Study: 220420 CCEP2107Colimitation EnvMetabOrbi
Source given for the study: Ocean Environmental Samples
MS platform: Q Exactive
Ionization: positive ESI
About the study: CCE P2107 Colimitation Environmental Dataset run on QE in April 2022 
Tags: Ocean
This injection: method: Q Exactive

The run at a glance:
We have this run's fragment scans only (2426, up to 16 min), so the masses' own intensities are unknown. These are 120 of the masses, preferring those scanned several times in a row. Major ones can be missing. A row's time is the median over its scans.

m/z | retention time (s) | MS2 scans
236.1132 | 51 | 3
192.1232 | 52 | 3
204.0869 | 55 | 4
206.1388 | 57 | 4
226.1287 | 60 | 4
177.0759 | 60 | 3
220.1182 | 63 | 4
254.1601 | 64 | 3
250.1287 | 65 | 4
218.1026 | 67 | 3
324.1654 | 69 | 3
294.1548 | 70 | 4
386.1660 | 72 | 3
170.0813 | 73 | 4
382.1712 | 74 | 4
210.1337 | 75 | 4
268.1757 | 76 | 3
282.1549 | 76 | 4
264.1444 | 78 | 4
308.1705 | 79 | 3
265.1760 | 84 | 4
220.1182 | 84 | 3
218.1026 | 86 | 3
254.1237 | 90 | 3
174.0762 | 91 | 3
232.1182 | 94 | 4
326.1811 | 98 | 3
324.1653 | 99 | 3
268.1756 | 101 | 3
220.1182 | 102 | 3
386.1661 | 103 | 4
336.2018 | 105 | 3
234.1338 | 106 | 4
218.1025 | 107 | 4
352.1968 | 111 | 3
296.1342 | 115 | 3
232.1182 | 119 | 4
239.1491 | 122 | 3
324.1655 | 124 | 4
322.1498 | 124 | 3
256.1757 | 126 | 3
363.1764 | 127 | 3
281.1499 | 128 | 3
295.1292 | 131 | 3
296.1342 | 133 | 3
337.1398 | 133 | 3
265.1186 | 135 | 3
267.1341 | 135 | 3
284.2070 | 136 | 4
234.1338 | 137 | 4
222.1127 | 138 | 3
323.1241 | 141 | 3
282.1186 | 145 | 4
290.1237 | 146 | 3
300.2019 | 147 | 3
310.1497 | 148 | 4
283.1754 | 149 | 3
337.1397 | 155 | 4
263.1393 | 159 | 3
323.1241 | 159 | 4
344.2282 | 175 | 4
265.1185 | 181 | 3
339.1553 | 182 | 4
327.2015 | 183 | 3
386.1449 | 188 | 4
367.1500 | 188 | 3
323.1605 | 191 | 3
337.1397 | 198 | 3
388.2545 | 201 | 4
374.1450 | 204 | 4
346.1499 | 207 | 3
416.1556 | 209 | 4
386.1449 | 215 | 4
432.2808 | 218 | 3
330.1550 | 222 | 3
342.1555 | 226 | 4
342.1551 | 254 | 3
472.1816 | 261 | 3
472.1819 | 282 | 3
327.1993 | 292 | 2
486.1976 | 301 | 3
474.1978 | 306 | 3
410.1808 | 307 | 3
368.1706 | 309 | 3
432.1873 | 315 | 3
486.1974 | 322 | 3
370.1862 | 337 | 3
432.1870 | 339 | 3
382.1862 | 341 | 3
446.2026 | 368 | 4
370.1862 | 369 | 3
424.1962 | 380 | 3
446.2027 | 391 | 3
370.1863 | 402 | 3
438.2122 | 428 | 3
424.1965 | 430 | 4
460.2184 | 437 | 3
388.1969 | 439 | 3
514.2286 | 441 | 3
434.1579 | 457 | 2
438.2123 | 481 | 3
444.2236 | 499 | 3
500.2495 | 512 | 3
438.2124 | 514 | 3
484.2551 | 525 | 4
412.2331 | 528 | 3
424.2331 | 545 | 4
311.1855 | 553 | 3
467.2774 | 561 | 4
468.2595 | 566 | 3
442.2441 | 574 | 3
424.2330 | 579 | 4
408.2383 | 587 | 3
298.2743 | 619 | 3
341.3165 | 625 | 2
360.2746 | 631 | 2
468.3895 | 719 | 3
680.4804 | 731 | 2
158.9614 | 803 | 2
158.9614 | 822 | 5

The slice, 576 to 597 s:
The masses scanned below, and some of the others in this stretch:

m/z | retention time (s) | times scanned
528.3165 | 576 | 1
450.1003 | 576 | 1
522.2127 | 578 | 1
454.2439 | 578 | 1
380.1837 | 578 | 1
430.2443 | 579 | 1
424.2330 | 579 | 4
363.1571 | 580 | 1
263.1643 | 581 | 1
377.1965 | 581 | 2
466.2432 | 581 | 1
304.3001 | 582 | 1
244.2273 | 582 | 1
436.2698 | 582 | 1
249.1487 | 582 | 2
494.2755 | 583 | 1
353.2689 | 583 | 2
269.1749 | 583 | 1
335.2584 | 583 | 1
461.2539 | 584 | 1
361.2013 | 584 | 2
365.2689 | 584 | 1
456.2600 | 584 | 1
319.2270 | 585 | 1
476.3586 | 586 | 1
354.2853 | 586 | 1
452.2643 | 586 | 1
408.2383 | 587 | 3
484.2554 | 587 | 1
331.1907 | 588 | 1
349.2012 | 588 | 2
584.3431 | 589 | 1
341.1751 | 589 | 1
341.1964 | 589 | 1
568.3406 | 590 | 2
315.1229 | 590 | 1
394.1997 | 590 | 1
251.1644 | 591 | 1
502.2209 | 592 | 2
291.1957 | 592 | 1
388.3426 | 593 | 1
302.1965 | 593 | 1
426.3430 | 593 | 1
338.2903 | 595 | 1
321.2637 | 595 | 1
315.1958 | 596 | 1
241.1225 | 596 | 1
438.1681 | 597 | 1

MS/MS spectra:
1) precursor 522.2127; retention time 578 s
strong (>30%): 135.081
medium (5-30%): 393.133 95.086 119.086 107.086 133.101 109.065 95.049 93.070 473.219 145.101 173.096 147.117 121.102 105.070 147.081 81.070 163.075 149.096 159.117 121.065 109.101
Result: Best ion formula, uncertain: C29H32NO8+. Estimated probability 0.75.
Annotated peaks: 81.070 = C6H9+; 93.070 = C7H9+; 95.049 = C6H7O+; 95.086 = C7H11+; 105.070 = C8H9+; 107.086 = C8H11+; 109.065 = C7H9O+; 109.101 = C8H13+; 119.086 = C9H11+; 121.065 = C8H9O+; 121.102 = C9H13+; 133.101 = C10H13+; 135.081 = C9H11O+; 145.101 = C11H13+; 147.081 = C10H11O+; 147.117 = C11H15+; 149.096 = C10H13O+; 159.117 = C12H15+; 163.075 = C10H11O2+; 173.096 = C12H13O+; 393.133 = C23H21O6+

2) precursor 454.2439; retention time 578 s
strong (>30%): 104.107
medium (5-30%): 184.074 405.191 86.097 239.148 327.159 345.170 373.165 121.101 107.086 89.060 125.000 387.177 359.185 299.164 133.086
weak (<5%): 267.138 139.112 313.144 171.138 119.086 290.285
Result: Best ion formula, uncertain: C23H36NO8+. Estimated probability 0.88.
Annotated peaks: 89.060 = C4H9O2+; 107.086 = C8H11+; 119.086 = C9H11+; 121.101 = C9H13+; 133.086 = C6H13O3+; 139.112 = C9H15O+; 171.138 = C10H19O2+; 327.159 = C20H23O4+; 345.170 = C20H25O5+; 359.185 = C21H27O5+; 373.165 = C21H25O6+; 405.191 = C22H29O7+

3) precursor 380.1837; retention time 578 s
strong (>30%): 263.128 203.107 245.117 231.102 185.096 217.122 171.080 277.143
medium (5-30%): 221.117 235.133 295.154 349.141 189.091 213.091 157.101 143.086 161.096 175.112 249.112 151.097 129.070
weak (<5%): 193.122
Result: Reads as calcium adduct ion (CaC14H32N2O7+). Estimated probability 0.52.

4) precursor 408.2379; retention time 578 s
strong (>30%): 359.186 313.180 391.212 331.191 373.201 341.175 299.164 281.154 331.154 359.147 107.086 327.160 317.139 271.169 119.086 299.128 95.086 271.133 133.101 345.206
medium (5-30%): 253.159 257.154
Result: Tentatively COc1c(C(C)C)c(O)c(O)c2c1C(OC)C1OC(=O)C23CCCC(C)(C)C13 or a related isomer (C22H30O6, [M+NH4]+). Estimated probability 0.51.
Annotated peaks: 95.086 = C7H11+; 107.086 = C8H11+; 119.086 = C9H11+; 133.101 = C10H13+; 257.154 = C17H21O2+; 271.169 = C18H23O2+; 281.154 = C19H21O2+; 299.164 = C19H23O3+; 313.180 = C20H25O3+; 327.160 = C20H23O4+; 331.154 = C19H23O5+; 331.191 = C20H27O4+; 341.175 = C21H25O4+; 345.206 = C21H29O4+; 359.186 = C21H27O5+; 373.201 = C22H29O5+; 391.212 = C22H31O6+

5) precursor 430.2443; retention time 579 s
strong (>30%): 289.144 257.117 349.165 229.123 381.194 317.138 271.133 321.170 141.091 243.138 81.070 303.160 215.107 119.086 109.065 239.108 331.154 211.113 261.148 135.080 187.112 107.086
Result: Ion C21H36NO8+, likely [M+NH4]+ of C21H32O8; structure open. Estimated probability 0.93.
Annotated peaks: 81.070 = C6H9+; 107.086 = C8H11+; 109.065 = C7H9O+; 119.086 = C9H11+; 135.080 = C9H11O+; 141.091 = C8H13O2+; 187.112 = C13H15O+; 215.107 = C14H15O2+; 229.123 = C15H17O2+; 303.160 = C18H23O4+; 317.138 = C18H21O5+; 321.170 = C18H25O5+; 331.154 = C19H23O5+; 349.165 = C19H25O6+

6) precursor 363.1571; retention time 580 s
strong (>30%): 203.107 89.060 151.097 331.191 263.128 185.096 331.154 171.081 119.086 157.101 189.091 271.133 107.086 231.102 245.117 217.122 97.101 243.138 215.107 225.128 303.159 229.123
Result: Best ion formula, uncertain: C21H24NaO4+. This ion alone may not settle the call. Estimated probability 0.70.
Annotated peaks: 97.101 = C7H13+; 107.086 = C8H11+; 119.086 = C9H11+; 151.097 = C6H15O4+; 157.101 = C12H13+; 171.081 = C12H11O+; 185.096 = C13H13O+; 189.091 = C12H13O2+; 203.107 = C13H15O2+; 215.107 = C14H15O2+; 217.122 = C14H17O2+; 225.128 = C16H17O+; 229.123 = C15H17O2+; 231.102 = C14H15O3+; 243.138 = C16H19O2+; 245.117 = C15H17O3+; 263.128 = C15H19O4+; 271.133 = C17H19O3+; 303.159 = C18H23O4+

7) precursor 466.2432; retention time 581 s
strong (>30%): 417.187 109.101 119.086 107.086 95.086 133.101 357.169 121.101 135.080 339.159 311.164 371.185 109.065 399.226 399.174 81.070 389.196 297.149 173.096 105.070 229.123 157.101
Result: Ion formula C24H36NO8+; adduct and structure open. This scan alone may not settle the call. Estimated probability 0.95.
Annotated peaks: 81.070 = C6H9+; 95.086 = C7H11+; 105.070 = C8H9+; 107.086 = C8H11+; 109.065 = C7H9O+; 109.101 = C8H13+; 119.086 = C9H11+; 121.101 = C9H13+; 133.101 = C10H13+; 135.080 = C9H11O+; 157.101 = C12H13+; 173.096 = C12H13O+; 229.123 = C15H17O2+; 339.159 = C21H23O4+; 357.169 = C21H25O5+; 371.185 = C22H27O5+; 389.196 = C22H29O6+; 399.226 = C20H33NO7+•

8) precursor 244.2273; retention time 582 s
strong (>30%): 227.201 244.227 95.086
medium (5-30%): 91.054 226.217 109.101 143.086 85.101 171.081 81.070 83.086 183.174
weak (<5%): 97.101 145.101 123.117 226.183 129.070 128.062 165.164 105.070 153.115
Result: Tentatively N-(3-hydroxypropyl)undecanamide, CCCCCCCCCCC(=O)NCCCO or a related isomer (C14H29NO2, [M+H]+). Estimated probability 0.52. Likely class: Organonitrogen compounds.
Annotated peaks: 81.070 = C6H9+; 83.086 = C6H11+; 85.101 = C6H13+; 91.054 = C7H7+; 95.086 = C7H11+; 97.101 = C7H13+; 109.101 = C8H13+; 123.117 = C9H15+; 183.174 = C12H23O+; 226.217 = C14H28NO+; 227.201 = C14H27O2+; 244.227 = C14H30NO2+ precursor

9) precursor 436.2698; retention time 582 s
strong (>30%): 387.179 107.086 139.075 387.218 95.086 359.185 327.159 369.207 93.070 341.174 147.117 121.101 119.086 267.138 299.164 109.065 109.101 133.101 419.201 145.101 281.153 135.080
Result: Best ion formula, uncertain: C24H38NO6+. Estimated probability 0.53.
Annotated peaks: 93.070 = C7H9+; 95.086 = C7H11+; 107.086 = C8H11+; 109.065 = C7H9O+; 109.101 = C8H13+; 119.086 = C9H11+; 121.101 = C9H13+; 133.101 = C10H13+; 135.080 = C9H11O+; 139.075 = C8H11O2+; 145.101 = C11H13+; 147.117 = C11H15+; 341.174 = C21H25O4+; 359.185 = C21H27O5+; 369.207 = C23H29O4+; 387.218 = C23H31O5+

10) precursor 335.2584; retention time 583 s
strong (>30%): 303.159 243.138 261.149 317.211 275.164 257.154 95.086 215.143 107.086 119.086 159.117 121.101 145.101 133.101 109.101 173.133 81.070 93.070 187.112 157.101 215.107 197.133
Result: Best ion formula, uncertain: C21H35O3+. Estimated probability 0.52.
Annotated peaks: 81.070 = C6H9+; 93.070 = C7H9+; 95.086 = C7H11+; 107.086 = C8H11+; 109.101 = C8H13+; 119.086 = C9H11+; 121.101 = C9H13+; 133.101 = C10H13+; 145.101 = C11H13+; 157.101 = C12H13+; 159.117 = C12H15+; 173.133 = C13H17+

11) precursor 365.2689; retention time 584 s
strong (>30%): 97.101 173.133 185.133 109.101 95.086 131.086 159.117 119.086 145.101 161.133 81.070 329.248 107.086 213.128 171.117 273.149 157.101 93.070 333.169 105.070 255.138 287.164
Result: Ion C22H37O4+, likely [M+H]+ of C22H36O4; structure open. Estimated probability 0.83.
Annotated peaks: 81.070 = C6H9+; 93.070 = C7H9+; 95.086 = C7H11+; 97.101 = C7H13+; 105.070 = C8H9+; 107.086 = C8H11+; 109.101 = C8H13+; 119.086 = C9H11+; 131.086 = C10H11+; 145.101 = C11H13+; 157.101 = C12H13+; 159.117 = C12H15+; 161.133 = C12H17+; 171.117 = C13H15+; 173.133 = C13H17+; 185.133 = C14H17+; 329.248 = C22H33O2+

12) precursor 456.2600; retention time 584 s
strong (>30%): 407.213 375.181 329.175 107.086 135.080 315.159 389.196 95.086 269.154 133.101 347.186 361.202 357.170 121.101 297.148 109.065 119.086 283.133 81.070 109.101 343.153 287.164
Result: Ion C23H38NO8+, likely [M+NH4]+ of C23H34O8; structure open. Estimated probability 0.96.
Annotated peaks: 81.070 = C6H9+; 95.086 = C7H11+; 107.086 = C8H11+; 109.065 = C7H9O+; 109.101 = C8H13+; 119.086 = C9H11+; 121.101 = C9H13+; 133.101 = C10H13+; 135.080 = C9H11O+; 329.175 = C20H25O4+; 343.153 = C20H23O5+; 347.186 = C20H27O5+; 357.170 = C21H25O5+; 361.202 = C21H29O5+; 375.181 = C21H27O6+; 389.196 = C22H29O6+

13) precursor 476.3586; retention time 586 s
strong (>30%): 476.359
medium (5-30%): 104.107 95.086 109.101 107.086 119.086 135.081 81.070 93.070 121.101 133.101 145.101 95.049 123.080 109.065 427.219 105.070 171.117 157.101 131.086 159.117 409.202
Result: Best ion formula, uncertain: C25H50NO7+. This scan alone may not settle the call. Estimated probability 0.68.
Chance of each structure for C25H49NO7 [M+H]+: CCCCCCCCCCCCCCC(=O)OCC(O)COC(OCC[N+](C)(C)C)C(=O)[O-], p=0.17; none of these, p=0.83
Annotated peaks: 81.070 = C6H9+; 93.070 = C7H9+; 95.049 = C6H7O+; 95.086 = C7H11+; 104.107 = C5H14NO+; 105.070 = C8H9+; 107.086 = C8H11+; 109.065 = C7H9O+; 109.101 = C8H13+; 119.086 = C9H11+; 121.101 = C9H13+; 123.080 = C8H11O+; 131.086 = C10H11+; 133.101 = C10H13+; 135.081 = C9H11O+; 145.101 = C11H13+; 157.101 = C12H13+; 159.117 = C12H15+; 171.117 = C13H15+; 476.359 = C25H50NO7+ precursor

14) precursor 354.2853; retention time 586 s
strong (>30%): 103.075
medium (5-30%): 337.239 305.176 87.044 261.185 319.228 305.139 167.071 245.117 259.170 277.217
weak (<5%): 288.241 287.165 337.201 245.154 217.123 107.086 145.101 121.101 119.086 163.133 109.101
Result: Best ion formula, uncertain: C17H40NO6+. The call may need more than this one scan. Estimated probability 0.60.
Chance of each structure for C17H36O6 [M+NH4]+: CCOCC(C)OCC(C)OCC(C)OCC(C)OCC(C)O, p=0.09; CCOC(C)COC(C)COC(C)COC(C)COC(C)CO, p=0.03; none of these, p=0.88
Annotated peaks: 87.044 = C4H7O2+; 103.075 = C5H11O2+; 107.086 = C8H11+; 119.086 = C9H11+; 121.101 = C9H13+; 145.101 = C11H13+; 163.133 = C8H19O3+

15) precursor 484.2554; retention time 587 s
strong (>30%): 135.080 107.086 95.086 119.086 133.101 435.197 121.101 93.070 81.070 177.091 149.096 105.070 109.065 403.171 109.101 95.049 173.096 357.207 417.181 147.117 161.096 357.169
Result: Ion C24H38NO9+, likely [M+NH4]+ of C24H34O9; structure open. This scan alone may not settle the call. Estimated probability 0.86.
Annotated peaks: 81.070 = C6H9+; 93.070 = C7H9+; 95.049 = C6H7O+; 95.086 = C7H11+; 105.070 = C8H9+; 107.086 = C8H11+; 109.065 = C7H9O+; 109.101 = C8H13+; 119.086 = C9H11+; 121.101 = C9H13+; 133.101 = C10H13+; 135.080 = C9H11O+; 147.117 = C11H15+; 149.096 = C10H13O+; 161.096 = C11H13O+; 173.096 = C12H13O+; 177.091 = C11H13O2+; 357.207 = C22H29O4+

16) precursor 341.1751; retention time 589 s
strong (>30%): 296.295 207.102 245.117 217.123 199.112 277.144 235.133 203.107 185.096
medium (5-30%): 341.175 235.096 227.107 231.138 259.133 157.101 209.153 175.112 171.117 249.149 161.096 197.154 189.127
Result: Best ion formula, uncertain: C21H25O4+. Estimated probability 0.70.
Annotated peaks: 157.101 = C12H13+; 161.096 = C11H13O+; 171.117 = C13H15+; 175.112 = C12H15O+; 185.096 = C13H13O+; 189.127 = C13H17O+; 199.112 = C14H15O+; 203.107 = C13H15O2+; 207.102 = C12H15O3+; 209.153 = C13H21O2+; 217.123 = C14H17O2+; 227.107 = C15H15O2+; 231.138 = C15H19O2+; 235.096 = C13H15O4+; 235.133 = C14H19O3+; 245.117 = C15H17O3+; 249.149 = C15H21O3+; 259.133 = C16H19O3+; 277.144 = C16H21O4+; 341.175 = C21H25O4+ precursor

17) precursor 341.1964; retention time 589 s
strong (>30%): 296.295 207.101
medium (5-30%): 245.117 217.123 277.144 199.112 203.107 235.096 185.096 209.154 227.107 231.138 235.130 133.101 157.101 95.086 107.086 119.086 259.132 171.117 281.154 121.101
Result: Ion formula C18H29O6+; adduct and structure open. This ion alone may not settle the call. Estimated probability 0.92.
Annotated peaks: 95.086 = C7H11+; 107.086 = C8H11+; 119.086 = C9H11+; 121.101 = C9H13+; 133.101 = C10H13+; 157.101 = C12H13+; 171.117 = C13H15+; 185.096 = C13H13O+; 207.101 = C12H15O3+; 209.154 = C13H21O2+; 227.107 = C15H15O2+; 231.138 = C15H19O2+; 245.117 = C15H17O3+; 259.132 = C16H19O3+; 277.144 = C16H21O4+

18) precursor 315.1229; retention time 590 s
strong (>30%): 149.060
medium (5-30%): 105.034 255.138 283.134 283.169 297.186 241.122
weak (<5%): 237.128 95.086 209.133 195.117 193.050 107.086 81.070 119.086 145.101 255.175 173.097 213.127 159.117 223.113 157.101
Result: [M+H]+ of C18H18O5; probably Diethylene glycol dibenzoate, O=C(OCCOCCOC(=O)c1ccccc1)c1ccccc1 or a near isomer. Estimated probability 0.77.
Chance of each structure for C18H18O5 [M+H]+: Diethylene glycol dibenzoate, O=C(OCCOCCOC(=O)c1ccccc1)c1ccccc1, p=0.30; none of these, p=0.70
Annotated peaks: 81.070 = C6H9+; 95.086 = C7H11+; 105.034 = C7H5O+; 107.086 = C8H11+; 119.086 = C9H11+; 145.101 = C11H13+; 149.060 = C9H9O2+; 173.097 = C12H13O+; 193.050 = C10H9O4+; 195.117 = C15H15+; 209.133 = C16H17+; 213.127 = C15H17O+; 237.128 = C17H17O+; 241.122 = C16H17O2+

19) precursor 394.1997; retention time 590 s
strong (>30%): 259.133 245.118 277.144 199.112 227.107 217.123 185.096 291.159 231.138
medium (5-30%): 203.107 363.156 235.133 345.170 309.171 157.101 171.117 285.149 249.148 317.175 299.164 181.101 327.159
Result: Reads as calcium adduct ion (CaC15H34N2O7+). Estimated probability 0.59.

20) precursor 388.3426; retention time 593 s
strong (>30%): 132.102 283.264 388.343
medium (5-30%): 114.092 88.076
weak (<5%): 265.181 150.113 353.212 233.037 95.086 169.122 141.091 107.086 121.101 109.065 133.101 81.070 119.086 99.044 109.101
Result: Tentatively 2-[bis(2-hydroxyethyl)amino]ethyl hexadecanoate, CCCCCCCCCCCCCCCC(=O)OCCN(CCO)CCO or a related isomer (C22H45NO4, [M+H]+). Estimated probability 0.50. Likely class: Fatty Acyls.
Chance of each structure for C22H45NO4 [M+H]+: 2-[bis(2-hydroxyethyl)amino]ethyl hexadecanoate, CCCCCCCCCCCCCCCC(=O)OCCN(CCO)CCO, p=0.43; none of these, p=0.57
Annotated peaks: 88.076 = C4H10NO+; 114.092 = C6H12NO+; 132.102 = C6H14NO2+; 283.264 = C18H35O2+; 388.343 = C22H46NO4+ precursor

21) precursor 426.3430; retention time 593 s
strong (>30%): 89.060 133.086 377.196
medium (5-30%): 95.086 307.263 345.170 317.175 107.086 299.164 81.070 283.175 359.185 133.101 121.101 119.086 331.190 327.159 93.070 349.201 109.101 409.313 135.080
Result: Tentatively CCCCCCCCCOCCOCCOCCOCCOCCOCCO or a related isomer (C21H44O7, [M+NH4]+). Estimated probability 0.50. Likely class: Organooxygen compounds.
Chance of each structure for C21H44O7 [M+NH4]+: CCCCCCCCCOCCOCCOCCOCCOCCOCCO, p=0.22; none of these, p=0.78
Annotated peaks: 81.070 = C6H9+; 89.060 = C4H9O2+; 93.070 = C7H9+; 95.086 = C7H11+; 107.086 = C8H11+; 109.101 = C8H13+; 119.086 = C9H11+; 121.101 = C9H13+; 133.086 = C6H13O3+; 133.101 = C10H13+; 135.080 = C9H11O+; 283.175 = C12H27O7+; 307.263 = C20H35O2+

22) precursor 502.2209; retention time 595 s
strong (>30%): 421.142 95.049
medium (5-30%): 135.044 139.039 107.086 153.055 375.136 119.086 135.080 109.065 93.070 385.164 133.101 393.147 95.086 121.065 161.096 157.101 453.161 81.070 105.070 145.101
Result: Ion C24H37ClNO8+, likely [M+NH4]+ of C24H33ClO8; structure open. Estimated probability 0.75.
Annotated peaks: 81.070 = C6H9+; 93.070 = C7H9+; 95.049 = C6H7O+; 95.086 = C7H11+; 105.070 = C8H9+; 107.086 = C8H11+; 109.065 = C7H9O+; 119.086 = C9H11+; 121.065 = C8H9O+; 133.101 = C10H13+; 135.044 = C8H7O2+; 135.080 = C9H11O+; 139.039 = C7H7O3+; 145.101 = C11H13+; 153.055 = C8H9O3+; 157.101 = C12H13+; 161.096 = C11H13O+; 375.136 = C21H24ClO4+; 385.164 = C19H28ClNO5+•; 393.147 = C21H26ClO5+; 421.142 = C22H26ClO6+

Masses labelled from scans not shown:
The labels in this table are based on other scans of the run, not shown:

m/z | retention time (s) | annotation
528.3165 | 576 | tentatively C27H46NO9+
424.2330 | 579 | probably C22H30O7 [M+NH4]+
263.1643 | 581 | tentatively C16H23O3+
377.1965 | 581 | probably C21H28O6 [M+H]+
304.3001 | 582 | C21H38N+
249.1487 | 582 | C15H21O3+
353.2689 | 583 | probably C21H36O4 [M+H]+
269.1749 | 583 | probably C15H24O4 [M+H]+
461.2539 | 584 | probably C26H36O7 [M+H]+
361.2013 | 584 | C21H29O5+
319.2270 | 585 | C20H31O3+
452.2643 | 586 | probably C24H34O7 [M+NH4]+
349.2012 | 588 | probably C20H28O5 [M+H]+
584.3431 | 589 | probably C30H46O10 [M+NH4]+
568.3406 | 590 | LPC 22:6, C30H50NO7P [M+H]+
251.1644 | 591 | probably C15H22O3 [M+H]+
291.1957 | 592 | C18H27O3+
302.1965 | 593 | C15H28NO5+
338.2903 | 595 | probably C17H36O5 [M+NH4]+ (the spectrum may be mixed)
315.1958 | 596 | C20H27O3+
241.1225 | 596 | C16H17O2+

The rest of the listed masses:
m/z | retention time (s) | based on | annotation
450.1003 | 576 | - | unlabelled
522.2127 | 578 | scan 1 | tentatively C29H32NO8+
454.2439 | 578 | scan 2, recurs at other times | tentatively C23H36NO8+ (perhaps background, or a peak's tail)
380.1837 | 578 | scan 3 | probably a calcium adduct ion
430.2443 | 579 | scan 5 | probably C21H32O8 [M+NH4]+
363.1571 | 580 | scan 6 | tentatively C21H24NaO4+
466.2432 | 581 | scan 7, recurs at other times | probably C24H36NO8+ (perhaps background, or a peak's tail)
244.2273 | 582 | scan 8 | tentatively N-(3-hydroxypropyl)undecanamide or an isomer, C14H29NO2 [M+H]+
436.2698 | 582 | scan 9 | tentatively C24H38NO6+
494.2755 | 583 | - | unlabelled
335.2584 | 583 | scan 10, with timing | probably [M+H-H2O]+ of the molecule that gives 353.2689 (C21H36O4)
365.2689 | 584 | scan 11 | probably C22H36O4 [M+H]+
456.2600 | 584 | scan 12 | probably C23H34O8 [M+NH4]+
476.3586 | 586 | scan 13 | tentatively C25H50NO7+
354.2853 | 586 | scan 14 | tentatively C17H40NO6+
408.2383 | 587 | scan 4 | tentatively COc1c(C(C)C)c(O)c(O)c2c1C(OC)C1OC(=O)C23CCCC(C)(C)C13 or an isomer, C22H30O6 [M+NH4]+
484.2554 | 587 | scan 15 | probably C24H34O9 [M+NH4]+
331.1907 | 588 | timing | probably [M+H-H2O]+ of the molecule that gives 349.2012 (C20H28O5)
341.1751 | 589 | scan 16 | tentatively C21H25O4+
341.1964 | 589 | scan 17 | probably C18H29O6+
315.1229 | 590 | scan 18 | likely Diethylene glycol dibenzoate or an isomer, C18H18O5 [M+H]+, usually a lab contaminant
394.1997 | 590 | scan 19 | probably a calcium adduct ion
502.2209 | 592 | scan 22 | probably C24H33ClO8 [M+NH4]+
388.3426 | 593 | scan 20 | tentatively 2-[bis(2-hydroxyethyl)amino]ethyl hexadecanoate or an isomer, C22H45NO4 [M+H]+, usually a lab contaminant
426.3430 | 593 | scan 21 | tentatively CCCCCCCCCOCCOCCOCCOCCOCCOCCO or an isomer, C21H44O7 [M+NH4]+, usually a lab contaminant
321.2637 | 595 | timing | probably [M+H]+ of the molecule that gives 338.2903 (C17H36O5)
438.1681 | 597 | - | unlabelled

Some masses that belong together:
- At 583 s, 2 masses probably come from one molecule, C21H36O4: 353.2689 [M+H]+ and 335.2584 [M+H-H2O]+.
- At 588 s, 2 masses probably come from one molecule, C20H28O5: 349.2012 [M+H]+ and 331.1907 [M+H-H2O]+.
- At 595 s, 2 masses probably come from one molecule, C17H36O5: 338.2903 [M+NH4]+ and 321.2637 [M+H]+.